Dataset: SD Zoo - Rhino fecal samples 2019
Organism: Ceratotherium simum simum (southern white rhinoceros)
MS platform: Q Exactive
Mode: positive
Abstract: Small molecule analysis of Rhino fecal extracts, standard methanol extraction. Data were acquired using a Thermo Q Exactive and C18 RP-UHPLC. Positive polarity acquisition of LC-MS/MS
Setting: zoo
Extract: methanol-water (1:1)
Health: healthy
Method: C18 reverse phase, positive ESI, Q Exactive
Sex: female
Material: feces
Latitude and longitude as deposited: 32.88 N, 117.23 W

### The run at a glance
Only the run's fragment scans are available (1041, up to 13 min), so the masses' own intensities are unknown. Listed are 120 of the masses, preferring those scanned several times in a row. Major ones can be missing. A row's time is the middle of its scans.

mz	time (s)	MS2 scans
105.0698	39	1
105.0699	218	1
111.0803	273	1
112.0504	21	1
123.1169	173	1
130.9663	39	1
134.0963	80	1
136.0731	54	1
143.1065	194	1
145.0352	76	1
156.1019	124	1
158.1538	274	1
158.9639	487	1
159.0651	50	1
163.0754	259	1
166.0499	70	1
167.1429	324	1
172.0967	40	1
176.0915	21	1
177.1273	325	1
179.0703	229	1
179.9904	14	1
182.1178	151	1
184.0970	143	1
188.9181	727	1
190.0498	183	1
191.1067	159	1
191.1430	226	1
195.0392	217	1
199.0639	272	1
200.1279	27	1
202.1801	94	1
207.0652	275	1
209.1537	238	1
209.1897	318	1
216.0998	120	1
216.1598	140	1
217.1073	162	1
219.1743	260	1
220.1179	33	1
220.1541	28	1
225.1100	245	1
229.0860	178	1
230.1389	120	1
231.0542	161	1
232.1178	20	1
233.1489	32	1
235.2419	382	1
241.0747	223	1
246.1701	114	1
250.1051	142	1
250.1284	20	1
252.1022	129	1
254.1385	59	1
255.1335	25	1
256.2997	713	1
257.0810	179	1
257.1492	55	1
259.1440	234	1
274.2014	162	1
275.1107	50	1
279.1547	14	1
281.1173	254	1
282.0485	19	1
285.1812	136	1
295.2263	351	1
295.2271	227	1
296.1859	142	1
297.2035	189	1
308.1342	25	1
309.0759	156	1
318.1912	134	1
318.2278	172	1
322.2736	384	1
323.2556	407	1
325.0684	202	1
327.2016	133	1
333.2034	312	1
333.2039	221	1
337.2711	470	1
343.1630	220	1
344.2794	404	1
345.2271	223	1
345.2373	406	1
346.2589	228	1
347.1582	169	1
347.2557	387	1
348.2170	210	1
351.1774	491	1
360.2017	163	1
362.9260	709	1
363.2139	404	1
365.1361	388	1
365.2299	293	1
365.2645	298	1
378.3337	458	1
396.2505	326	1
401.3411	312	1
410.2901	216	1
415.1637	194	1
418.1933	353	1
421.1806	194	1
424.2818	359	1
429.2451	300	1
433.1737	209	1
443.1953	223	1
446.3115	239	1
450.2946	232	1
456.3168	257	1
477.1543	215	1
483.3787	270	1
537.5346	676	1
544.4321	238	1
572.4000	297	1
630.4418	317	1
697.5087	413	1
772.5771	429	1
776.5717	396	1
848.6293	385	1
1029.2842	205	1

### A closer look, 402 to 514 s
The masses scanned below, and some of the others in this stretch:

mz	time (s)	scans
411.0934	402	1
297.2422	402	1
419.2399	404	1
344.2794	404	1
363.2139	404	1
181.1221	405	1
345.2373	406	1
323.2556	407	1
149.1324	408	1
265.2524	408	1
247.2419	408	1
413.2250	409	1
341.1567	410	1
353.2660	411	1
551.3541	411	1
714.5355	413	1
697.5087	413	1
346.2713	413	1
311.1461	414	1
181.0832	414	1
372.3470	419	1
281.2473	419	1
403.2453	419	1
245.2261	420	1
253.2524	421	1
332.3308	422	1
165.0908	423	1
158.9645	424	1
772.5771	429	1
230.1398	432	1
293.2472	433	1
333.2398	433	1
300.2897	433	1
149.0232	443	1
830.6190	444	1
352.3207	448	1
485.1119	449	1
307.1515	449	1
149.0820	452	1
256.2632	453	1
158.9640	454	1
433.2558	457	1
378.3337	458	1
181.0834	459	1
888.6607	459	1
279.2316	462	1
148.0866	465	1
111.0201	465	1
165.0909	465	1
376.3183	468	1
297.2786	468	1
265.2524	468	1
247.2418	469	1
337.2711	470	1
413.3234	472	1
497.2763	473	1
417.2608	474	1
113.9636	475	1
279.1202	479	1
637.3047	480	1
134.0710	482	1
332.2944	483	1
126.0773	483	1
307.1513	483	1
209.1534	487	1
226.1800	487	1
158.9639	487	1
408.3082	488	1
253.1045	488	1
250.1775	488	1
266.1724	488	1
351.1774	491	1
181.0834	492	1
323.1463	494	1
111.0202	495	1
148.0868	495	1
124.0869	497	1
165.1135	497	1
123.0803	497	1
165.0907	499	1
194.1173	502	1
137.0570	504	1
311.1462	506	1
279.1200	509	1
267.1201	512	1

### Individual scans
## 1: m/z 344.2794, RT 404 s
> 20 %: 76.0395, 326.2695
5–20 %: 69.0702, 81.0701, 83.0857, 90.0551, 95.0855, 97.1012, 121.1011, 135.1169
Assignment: Composition C19H38NO4+; not identified further. Estimated probability 1.00. Likely class: Carboxylic acids and derivatives.

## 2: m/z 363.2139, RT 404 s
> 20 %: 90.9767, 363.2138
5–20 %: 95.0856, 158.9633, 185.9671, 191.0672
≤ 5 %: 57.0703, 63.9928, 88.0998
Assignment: Low-mass fragments fit 95.0856 C7H11+, 57.0703 C4H9+. No formula scored well. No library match.

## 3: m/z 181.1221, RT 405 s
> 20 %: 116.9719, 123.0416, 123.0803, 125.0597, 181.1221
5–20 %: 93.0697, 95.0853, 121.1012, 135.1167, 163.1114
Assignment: Losses from the precursor: H2O to 163.1114, CH2O2 to 135.1167, C4H8 to 125.0597, C2H4O2 to 121.1012. Assigned product ions: 125.0597 C7H9O2+, 123.0803 C8H11O+, 93.0697 C7H9+. C11H17O2+; most likely C11H16O2 as [M+H]+. No structure assigned. Estimated probability 0.92.

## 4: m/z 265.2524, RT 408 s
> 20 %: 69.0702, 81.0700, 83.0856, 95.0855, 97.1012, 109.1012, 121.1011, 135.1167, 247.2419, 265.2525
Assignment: FA 18:1, C18H34O2, [M+H-H2O]+ (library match). Compound class: fatty acid.

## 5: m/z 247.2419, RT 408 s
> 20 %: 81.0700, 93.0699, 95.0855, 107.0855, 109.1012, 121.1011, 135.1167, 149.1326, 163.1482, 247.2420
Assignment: Appears at about the same time as scan 4, and the two masses fit one molecule, C18H34O2, as [M+H-H2O]+ there and [M+H-2H2O]+ here. That would make the ion C18H31+.

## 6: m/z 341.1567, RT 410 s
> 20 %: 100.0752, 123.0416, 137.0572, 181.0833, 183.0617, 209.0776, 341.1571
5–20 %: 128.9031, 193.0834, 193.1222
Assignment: C15H26NaO7+; most likely C15H26O7 as [M+Na]+. No structure assigned. Estimated probability 0.71.

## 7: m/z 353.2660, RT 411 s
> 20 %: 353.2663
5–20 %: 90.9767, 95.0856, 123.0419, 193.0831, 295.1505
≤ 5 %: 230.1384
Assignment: Assigned product ions: 123.0419 C5H8NaO2+, 95.0856 C7H11+. Tentatively the lipid MG 16:0 (C19H38O4, [M+Na]+). Estimated probability 0.52.

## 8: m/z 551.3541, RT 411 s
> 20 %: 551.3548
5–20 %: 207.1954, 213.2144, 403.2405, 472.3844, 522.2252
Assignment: Tentative composition C29H52NaO8+. This ion alone may not settle the call.

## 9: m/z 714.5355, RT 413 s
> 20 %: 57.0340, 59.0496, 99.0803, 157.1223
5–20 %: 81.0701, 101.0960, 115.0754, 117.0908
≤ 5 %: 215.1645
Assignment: Tentative composition C36H76NO12+. Estimated probability 0.57.
Ranked candidates for C36H72O12 [M+NH4]+:
  C=CCOCC(C)OCC(C)OCC(C)OCC(C)OCC(C)OCC(C)OCC(C)OCC(C)OCC(C)OCC(C)OCC(C)O (in silico) 14%
  other 86%

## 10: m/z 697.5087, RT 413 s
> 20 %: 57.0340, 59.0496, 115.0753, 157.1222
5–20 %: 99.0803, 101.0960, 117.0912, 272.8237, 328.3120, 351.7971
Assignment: Fragments: 157.1222 C9H17O2+, 115.0753 C6H11O2+, 59.0496 C3H7O+, 57.0340 C3H5O+. Tentative composition C36H73O12+. Estimated probability 0.73.
Ranked candidates:
  PPG (12), CC(O)COC(C)COC(C)COC(C)COC(C)COC(C)COC(C)COC(C)COC(C)COC(C)COC(C)COC(C)CO as [M+H-H2O]+ 11%
  C=CCOCC(C)OCC(C)OCC(C)OCC(C)OCC(C)OCC(C)OCC(C)OCC(C)OCC(C)OCC(C)OCC(C)O as [M+H]+ (in silico) 6%
  C=CCOC(C)COC(C)COC(C)COC(C)COC(C)COC(C)COC(C)COC(C)COC(C)COC(C)COC(C)CO as [M+H]+ (in silico) 5%
  C=CCOCC(C)OCC(C)OCC(C)OCC(C)OCC(C)O as [2M+H]+ 5%
  other 73%

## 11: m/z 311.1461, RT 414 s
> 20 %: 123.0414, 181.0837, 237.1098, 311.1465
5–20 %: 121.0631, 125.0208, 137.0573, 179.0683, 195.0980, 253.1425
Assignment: C14H24NaO6+; most likely C14H24O6 as [M+Na]+. No structure assigned. A better scan would help confirm this. Estimated probability 0.81.

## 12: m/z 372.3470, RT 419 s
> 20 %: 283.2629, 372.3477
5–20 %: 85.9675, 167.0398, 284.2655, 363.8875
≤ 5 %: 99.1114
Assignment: Composition C22H46NO3+; not identified further. Estimated probability 0.93.

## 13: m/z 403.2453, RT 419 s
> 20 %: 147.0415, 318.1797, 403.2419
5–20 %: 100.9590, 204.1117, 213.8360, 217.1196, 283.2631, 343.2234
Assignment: Losses from the precursor: C2H4O2 to 343.2234. Tentative formulas, best first: C22H36NaO5+, score 0.11. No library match.

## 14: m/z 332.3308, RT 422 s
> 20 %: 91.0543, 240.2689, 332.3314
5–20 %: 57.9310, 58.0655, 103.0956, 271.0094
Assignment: Fragment formulas: 240.2689 C16H34N+, 91.0543 C7H7+, 58.0655 C3H8N+. Benzyl-dimethyl-tetradecylammonium, CCCCCCCCCCCCCC[N+](C)(C)Cc1ccccc1 or a close isomer (C23H42N, [M]+). Estimated probability 0.95. Likely class: Benzene and substituted derivatives.

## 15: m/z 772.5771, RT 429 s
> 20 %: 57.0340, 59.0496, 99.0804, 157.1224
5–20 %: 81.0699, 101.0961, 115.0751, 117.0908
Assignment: Assigned product ions: 157.1224 C9H17O2+, 59.0496 C3H7O+, 57.0340 C3H5O+. C39H82NO13+; most likely C39H78O13 as [M+NH4]+. No structure assigned. Estimated probability 0.82.
Ranked candidates for C39H78O13 [M+NH4]+:
  C=CCOCC(C)OCC(C)OCC(C)OCC(C)OCC(C)OCC(C)OCC(C)OCC(C)OCC(C)OCC(C)OCC(C)OCC(C)O (in silico) 13%
  C=CCOC(C)COC(C)COC(C)COC(C)COC(C)COC(C)COC(C)COC(C)COC(C)COC(C)COC(C)COC(C)CO (in silico) 6%
  other 81%

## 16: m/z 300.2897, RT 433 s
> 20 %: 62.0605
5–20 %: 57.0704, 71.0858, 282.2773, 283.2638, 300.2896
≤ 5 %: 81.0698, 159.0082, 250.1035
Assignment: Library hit: Palmitoylethanolamide; C18H37NO2; [M+H]+; CCCCCCCCCCCCCCCC(=O)NCCO. In shorthand, NAE 16:0. The spectrum does not place double bonds or branches. Compound class: Organic acids and derivatives / Carboximidic acids and derivatives.

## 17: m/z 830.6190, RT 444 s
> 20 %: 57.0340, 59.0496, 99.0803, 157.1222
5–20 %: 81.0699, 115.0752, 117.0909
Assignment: C42H88NO14+; most likely C42H84O14 as [M+NH4]+. No structure assigned. Estimated probability 0.83.
Ranked candidates for C42H84O14 [M+NH4]+:
  C=CCOC(C)COC(C)COC(C)COC(C)COC(C)COC(C)COC(C)COC(C)COC(C)COC(C)COC(C)COC(C)COC(C)CO (in silico) 15%
  C=CCOCC(C)OCC(C)OCC(C)OCC(C)OCC(C)OCC(C)OCC(C)OCC(C)OCC(C)OCC(C)OCC(C)OCC(C)OCC(C)O (in silico) 6%
  other 79%

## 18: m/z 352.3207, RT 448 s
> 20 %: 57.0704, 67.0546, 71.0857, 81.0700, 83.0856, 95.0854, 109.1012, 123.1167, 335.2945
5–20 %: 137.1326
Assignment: Losses from the precursor: NH3 to 335.2945. Tentatively the lipid FA 22:3 (C22H38O2, [M+NH4]+). Estimated probability 0.52.

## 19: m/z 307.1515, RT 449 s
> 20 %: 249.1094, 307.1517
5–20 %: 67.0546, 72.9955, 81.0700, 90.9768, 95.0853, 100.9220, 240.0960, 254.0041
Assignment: Composition C15H24NaO5+; not identified further. Estimated probability 0.95.

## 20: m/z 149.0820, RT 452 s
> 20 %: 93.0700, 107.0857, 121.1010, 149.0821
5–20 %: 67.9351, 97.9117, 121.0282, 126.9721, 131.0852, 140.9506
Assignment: Tentative composition C7H9N4+. A better scan would help confirm this.

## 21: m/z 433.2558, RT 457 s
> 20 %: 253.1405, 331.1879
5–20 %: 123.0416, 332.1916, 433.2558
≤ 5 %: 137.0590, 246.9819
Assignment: Peaks explained: 331.1879 C18H28NaO4+, 253.1405 C12H22NaO4+, 123.0416 C5H8NaO2+. C23H38NaO6+; most likely C23H38O6 as [M+Na]+. No structure assigned. Estimated probability 0.95.
Ranked candidates for C23H38O6 [M+Na]+:
  CCC(C)C(=O)OC1CCCC2C=CC(C)C(CCC(O)CC(O)CC(=O)O)C21 19%
  CCC(C)C(=O)OC1CC(C)CC2C=CCC(CCC(O)CC(O)CC(=O)O)C21 9%
  CCC(C)C(=O)OC1CC(O)CC2CCC(C)C(CCC3CC(O)CC(=O)O3)C21 8%
  other 64%

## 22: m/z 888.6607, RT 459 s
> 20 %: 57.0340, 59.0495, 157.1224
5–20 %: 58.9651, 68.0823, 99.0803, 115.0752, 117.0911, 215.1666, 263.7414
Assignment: Fragments: 157.1224 C9H17O2+, 57.0340 C3H5O+. Tentative composition C45H94NO15+. Estimated probability 0.55.
Ranked candidates for C45H90O15 [M+NH4]+:
  C=CCOC(C)COC(C)COC(C)COC(C)COC(C)COC(C)COC(C)COC(C)COC(C)COC(C)COC(C)COC(C)COC(C)COC(C)CO (in silico) 10%
  other 90%

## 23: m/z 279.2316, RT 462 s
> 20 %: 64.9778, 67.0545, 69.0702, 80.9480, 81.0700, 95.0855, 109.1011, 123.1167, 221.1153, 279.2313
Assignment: Composition C18H31O2+; not identified further. Estimated probability 1.00. Likely class: Fatty Acyls.

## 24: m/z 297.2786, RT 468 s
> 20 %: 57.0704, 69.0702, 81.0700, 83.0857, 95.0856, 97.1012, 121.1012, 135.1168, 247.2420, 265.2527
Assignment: Losses from the precursor: CH4O to 265.2527. Tentatively the lipid FA 18:1 methyl ester (C19H36O2, [M+H]+). Estimated probability 0.65.

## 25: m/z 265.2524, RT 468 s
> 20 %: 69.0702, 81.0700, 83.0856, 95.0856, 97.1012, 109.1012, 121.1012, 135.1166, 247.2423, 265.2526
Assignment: Composition C18H33O+; not identified further. Estimated probability 1.00. Likely class: Fatty Acyls.

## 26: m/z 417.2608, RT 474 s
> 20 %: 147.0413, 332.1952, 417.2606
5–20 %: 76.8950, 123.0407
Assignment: Tentative composition C23H38NaO5+. Estimated probability 0.54.

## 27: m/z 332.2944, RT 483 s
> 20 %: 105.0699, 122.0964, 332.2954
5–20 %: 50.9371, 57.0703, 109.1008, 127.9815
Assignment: C22H38NO+; most likely C22H37NO as [M+H]+. No structure assigned. Estimated probability 0.99. Likely class: Fatty Acyls.

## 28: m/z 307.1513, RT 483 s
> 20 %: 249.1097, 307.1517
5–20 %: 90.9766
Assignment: Tentative composition C15H24NaO5+. Estimated probability 0.82.

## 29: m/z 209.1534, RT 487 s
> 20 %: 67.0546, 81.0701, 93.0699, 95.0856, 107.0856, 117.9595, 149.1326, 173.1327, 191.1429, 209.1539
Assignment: Fragment formulas: 173.1327 C13H17+, 107.0856 C8H11+, 95.0856 C7H11+, 81.0701 C6H9+. Composition C13H21O2+; not identified further. Estimated probability 1.00.

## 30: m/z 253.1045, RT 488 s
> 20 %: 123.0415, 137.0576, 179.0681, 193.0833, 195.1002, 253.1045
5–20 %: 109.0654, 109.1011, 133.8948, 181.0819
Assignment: Losses from the precursor: C2H4O2 to 193.0833. Assigned ions: 195.1002 C9H16NaO3+, 179.0681 C8H12NaO3+, 123.0415 C5H8NaO2+. Tentative composition C11H18NaO5+. Estimated probability 0.63.

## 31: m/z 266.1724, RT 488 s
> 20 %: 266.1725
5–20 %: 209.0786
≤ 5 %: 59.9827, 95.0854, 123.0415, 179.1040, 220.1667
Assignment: Losses from the precursor: CH2O2 to 220.1667. Tentative composition C13H25NNaO3+. This ion alone may not settle the call. Estimated probability 0.72.

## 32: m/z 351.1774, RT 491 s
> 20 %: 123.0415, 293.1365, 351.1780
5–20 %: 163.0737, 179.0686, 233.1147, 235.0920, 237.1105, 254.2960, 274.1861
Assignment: C17H28NaO6+; most likely C17H28O6 as [M+Na]+. No structure assigned. Estimated probability 0.92.
Ranked candidates for C17H28O6 [M+Na]+:
  CC(=O)OC1C2OC(C)(C)OC2CCC12OC(C)(C)OC2(C)C 12%
  CC(C)C=CC1(O)C(C2COC(C)(C)O2)OC2OC(C)(C)OC21 5%
  other 83%

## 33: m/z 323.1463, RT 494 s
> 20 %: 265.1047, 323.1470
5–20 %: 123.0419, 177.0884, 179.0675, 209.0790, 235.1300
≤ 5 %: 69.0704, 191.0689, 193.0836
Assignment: Losses from the precursor: C6H10O4 to 177.0884. Peaks explained: 265.1047 C12H18NaO5+, 235.1300 C12H20NaO3+, 209.0790 C9H14NaO4+, 179.0675 C8H12NaO3+, 177.0884 C9H14NaO2+, 123.0419 C5H8NaO2+. C15H24NaO6+; most likely C15H24O6 as [M+Na]+. No structure assigned. Estimated probability 0.85.

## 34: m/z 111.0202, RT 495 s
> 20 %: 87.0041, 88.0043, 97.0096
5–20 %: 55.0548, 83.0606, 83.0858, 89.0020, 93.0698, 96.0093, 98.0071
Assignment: No formula scored well. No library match.

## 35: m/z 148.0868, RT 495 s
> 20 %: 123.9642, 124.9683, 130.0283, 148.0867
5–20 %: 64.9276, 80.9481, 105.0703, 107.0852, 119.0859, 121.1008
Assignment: Tentative composition C8H10N3+. A better scan would help confirm this. Much of the strong signal is not assigned to this ion.

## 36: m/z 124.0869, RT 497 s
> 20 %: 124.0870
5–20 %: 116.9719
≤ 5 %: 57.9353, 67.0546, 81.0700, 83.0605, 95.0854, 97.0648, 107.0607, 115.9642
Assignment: Losses from the precursor: NH3 to 107.0607. Fragment formulas: 107.0607 C6H7N2+, 83.0605 C4H7N2+, 67.0546 C5H7+. Composition C6H10N3+; not identified further.

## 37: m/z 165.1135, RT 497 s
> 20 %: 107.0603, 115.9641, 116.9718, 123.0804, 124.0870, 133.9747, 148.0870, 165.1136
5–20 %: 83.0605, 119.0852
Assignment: Losses from the precursor: NH3 to 148.0870. Tentative composition C8H13N4+.

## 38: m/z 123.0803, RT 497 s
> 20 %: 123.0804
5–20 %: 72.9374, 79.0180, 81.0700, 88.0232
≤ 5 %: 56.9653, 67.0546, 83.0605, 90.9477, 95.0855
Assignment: Losses from the precursor: CO to 95.0855, C2H2O to 81.0700. C8H11O+; most likely C8H10O as [M+H]+. No structure assigned.

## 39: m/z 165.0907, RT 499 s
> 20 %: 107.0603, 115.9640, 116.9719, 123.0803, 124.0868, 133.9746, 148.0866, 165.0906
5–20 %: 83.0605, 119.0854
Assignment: Losses from the precursor: C2H2O to 123.0803. Fragment formulas: 123.0803 C8H11O+, 119.0854 C9H11+. C10H13O2+; most likely C10H12O2 as [M+H]+. No structure assigned. Much of the strong signal is not assigned to this ion.

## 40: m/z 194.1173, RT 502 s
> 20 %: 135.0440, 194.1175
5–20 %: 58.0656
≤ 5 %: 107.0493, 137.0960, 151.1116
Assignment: Losses from the precursor: C3H9N to 135.0440. Tentatively (4-carboxyphenyl)methyl-trimethylazanium, C[N+](C)(C)Cc1ccc(C(=O)O)cc1 (C11H16NO2, [M]+). Estimated probability 0.56.
Ranked candidates for C11H16NO2 [M]+:
  (4-carboxyphenyl)methyl-trimethylazanium, C[N+](C)(C)Cc1ccc(C(=O)O)cc1 56%
  (3-carboxyphenyl)methyl-trimethylazanium, C[N+](C)(C)Cc1cccc(C(=O)O)c1 6%
  other 38%

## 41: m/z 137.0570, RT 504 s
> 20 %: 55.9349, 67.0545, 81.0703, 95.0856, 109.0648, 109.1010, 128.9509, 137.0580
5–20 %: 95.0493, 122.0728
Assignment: Tentative composition C6H10NaO2+. Possibly formed in the source.

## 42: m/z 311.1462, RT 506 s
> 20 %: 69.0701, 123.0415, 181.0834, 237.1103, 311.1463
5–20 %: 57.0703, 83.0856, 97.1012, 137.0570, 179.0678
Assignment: C14H24NaO6+; most likely C14H24O6 as [M+Na]+. No structure assigned. A better scan would help confirm this. Estimated probability 0.81.

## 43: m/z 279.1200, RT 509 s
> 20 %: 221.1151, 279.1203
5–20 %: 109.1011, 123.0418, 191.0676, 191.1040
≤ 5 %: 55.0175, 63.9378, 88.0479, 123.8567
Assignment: Tentative composition C13H20NaO5+. A better scan would help confirm this. Estimated probability 0.70.

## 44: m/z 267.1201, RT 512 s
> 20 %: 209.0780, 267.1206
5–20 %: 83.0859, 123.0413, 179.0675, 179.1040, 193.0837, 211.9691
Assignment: Assigned ions: 209.0780 C9H14NaO4+, 193.0837 C9H14NaO3+, 179.1040 C9H16NaO2+. Tentative composition C12H20NaO5+. Estimated probability 0.72.

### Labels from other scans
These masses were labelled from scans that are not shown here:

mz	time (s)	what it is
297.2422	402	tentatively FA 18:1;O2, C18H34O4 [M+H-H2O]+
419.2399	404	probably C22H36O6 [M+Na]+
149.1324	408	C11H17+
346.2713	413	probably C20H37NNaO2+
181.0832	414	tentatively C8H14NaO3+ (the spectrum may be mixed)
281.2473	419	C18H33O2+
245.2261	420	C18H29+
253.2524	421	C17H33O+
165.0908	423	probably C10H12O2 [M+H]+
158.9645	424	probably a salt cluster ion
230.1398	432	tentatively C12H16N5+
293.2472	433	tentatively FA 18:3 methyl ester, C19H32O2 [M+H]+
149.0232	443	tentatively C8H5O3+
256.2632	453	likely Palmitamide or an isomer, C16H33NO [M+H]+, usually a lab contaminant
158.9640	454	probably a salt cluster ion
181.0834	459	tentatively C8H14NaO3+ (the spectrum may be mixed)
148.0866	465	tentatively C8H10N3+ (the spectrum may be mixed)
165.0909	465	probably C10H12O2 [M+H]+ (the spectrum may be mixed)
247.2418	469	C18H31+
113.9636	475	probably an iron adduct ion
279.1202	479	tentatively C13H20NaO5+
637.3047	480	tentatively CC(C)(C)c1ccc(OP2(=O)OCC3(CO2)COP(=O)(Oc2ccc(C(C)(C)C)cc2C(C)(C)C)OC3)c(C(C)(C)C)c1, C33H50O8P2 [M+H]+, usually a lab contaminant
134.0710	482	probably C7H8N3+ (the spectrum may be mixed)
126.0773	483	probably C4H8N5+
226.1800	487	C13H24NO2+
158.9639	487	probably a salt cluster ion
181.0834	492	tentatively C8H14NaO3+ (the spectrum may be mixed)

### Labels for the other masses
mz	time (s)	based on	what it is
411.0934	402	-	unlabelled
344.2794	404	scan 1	C19H38NO4+
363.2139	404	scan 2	unlabelled
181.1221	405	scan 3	probably C11H16O2 [M+H]+
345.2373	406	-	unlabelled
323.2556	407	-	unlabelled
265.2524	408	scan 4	putatively FA 18:1, C18H34O2 [M+H-H2O]+
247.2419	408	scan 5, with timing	probably [M+H-2H2O]+ of the molecule that gives 265.2524 (putatively FA 18:1)
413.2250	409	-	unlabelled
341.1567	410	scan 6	probably C15H26O7 [M+Na]+
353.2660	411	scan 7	tentatively MG 16:0, C19H38O4 [M+Na]+
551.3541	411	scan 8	tentatively C29H52NaO8+
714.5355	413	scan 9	tentatively C36H76NO12+
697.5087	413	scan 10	tentatively C36H73O12+
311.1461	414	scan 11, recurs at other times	probably C14H24O6 [M+Na]+ (perhaps background, or a peak's tail)
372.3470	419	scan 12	C22H46NO3+
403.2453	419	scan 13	unlabelled
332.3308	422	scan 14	Benzyl-dimethyl-tetradecylammonium or an isomer, C23H42N [M]+, usually a lab contaminant
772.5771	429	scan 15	probably C39H78O13 [M+NH4]+
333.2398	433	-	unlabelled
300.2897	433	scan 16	putatively Palmitoylethanolamide or an isomer, C18H37NO2 [M+H]+
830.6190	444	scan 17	probably C42H84O14 [M+NH4]+
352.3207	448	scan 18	tentatively FA 22:3, C22H38O2 [M+NH4]+
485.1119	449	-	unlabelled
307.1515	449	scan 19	C15H24NaO5+
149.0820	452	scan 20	tentatively C7H9N4+
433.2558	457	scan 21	probably C23H38O6 [M+Na]+
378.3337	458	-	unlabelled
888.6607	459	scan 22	tentatively C45H94NO15+
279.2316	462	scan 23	C18H31O2+
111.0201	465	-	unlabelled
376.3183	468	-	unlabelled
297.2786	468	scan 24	tentatively FA 18:1 methyl ester, C19H36O2 [M+H]+
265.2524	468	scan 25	C18H33O+
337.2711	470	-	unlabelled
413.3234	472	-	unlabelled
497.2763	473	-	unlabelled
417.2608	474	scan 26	tentatively C23H38NaO5+
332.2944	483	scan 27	probably C22H37NO [M+H]+
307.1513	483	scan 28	tentatively C15H24NaO5+
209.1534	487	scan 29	C13H21O2+
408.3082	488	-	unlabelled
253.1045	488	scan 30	tentatively C11H18NaO5+
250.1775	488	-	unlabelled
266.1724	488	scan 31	tentatively C13H25NNaO3+
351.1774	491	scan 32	probably C17H28O6 [M+Na]+
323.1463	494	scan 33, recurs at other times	probably C15H24O6 [M+Na]+ (perhaps background, or a peak's tail)
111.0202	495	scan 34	unlabelled
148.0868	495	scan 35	tentatively C8H10N3+ (the spectrum may be mixed)
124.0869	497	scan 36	probably C6H10N3+
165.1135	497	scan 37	tentatively C8H13N4+
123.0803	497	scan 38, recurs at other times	probably C8H10O [M+H]+ (perhaps background, or a peak's tail)
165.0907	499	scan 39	probably C10H12O2 [M+H]+ (the spectrum may be mixed)
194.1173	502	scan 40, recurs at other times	tentatively (4-carboxyphenyl)methyl-trimethylazanium, C11H16NO2 [M]+, usually a lab contaminant (perhaps background, or a peak's tail)
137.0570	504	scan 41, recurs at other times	tentatively C6H10NaO2+ (perhaps background, or a peak's tail)
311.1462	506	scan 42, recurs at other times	probably C14H24O6 [M+Na]+ (perhaps background, or a peak's tail)
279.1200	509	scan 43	tentatively C13H20NaO5+
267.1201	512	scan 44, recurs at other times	tentatively C12H20NaO5+ (perhaps background, or a peak's tail)

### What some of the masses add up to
- At 408 s, 2 masses probably come from one molecule, putatively FA 18:1 (C18H34O2): 265.2524 [M+H-H2O]+ and 247.2419 [M+H-2H2O]+.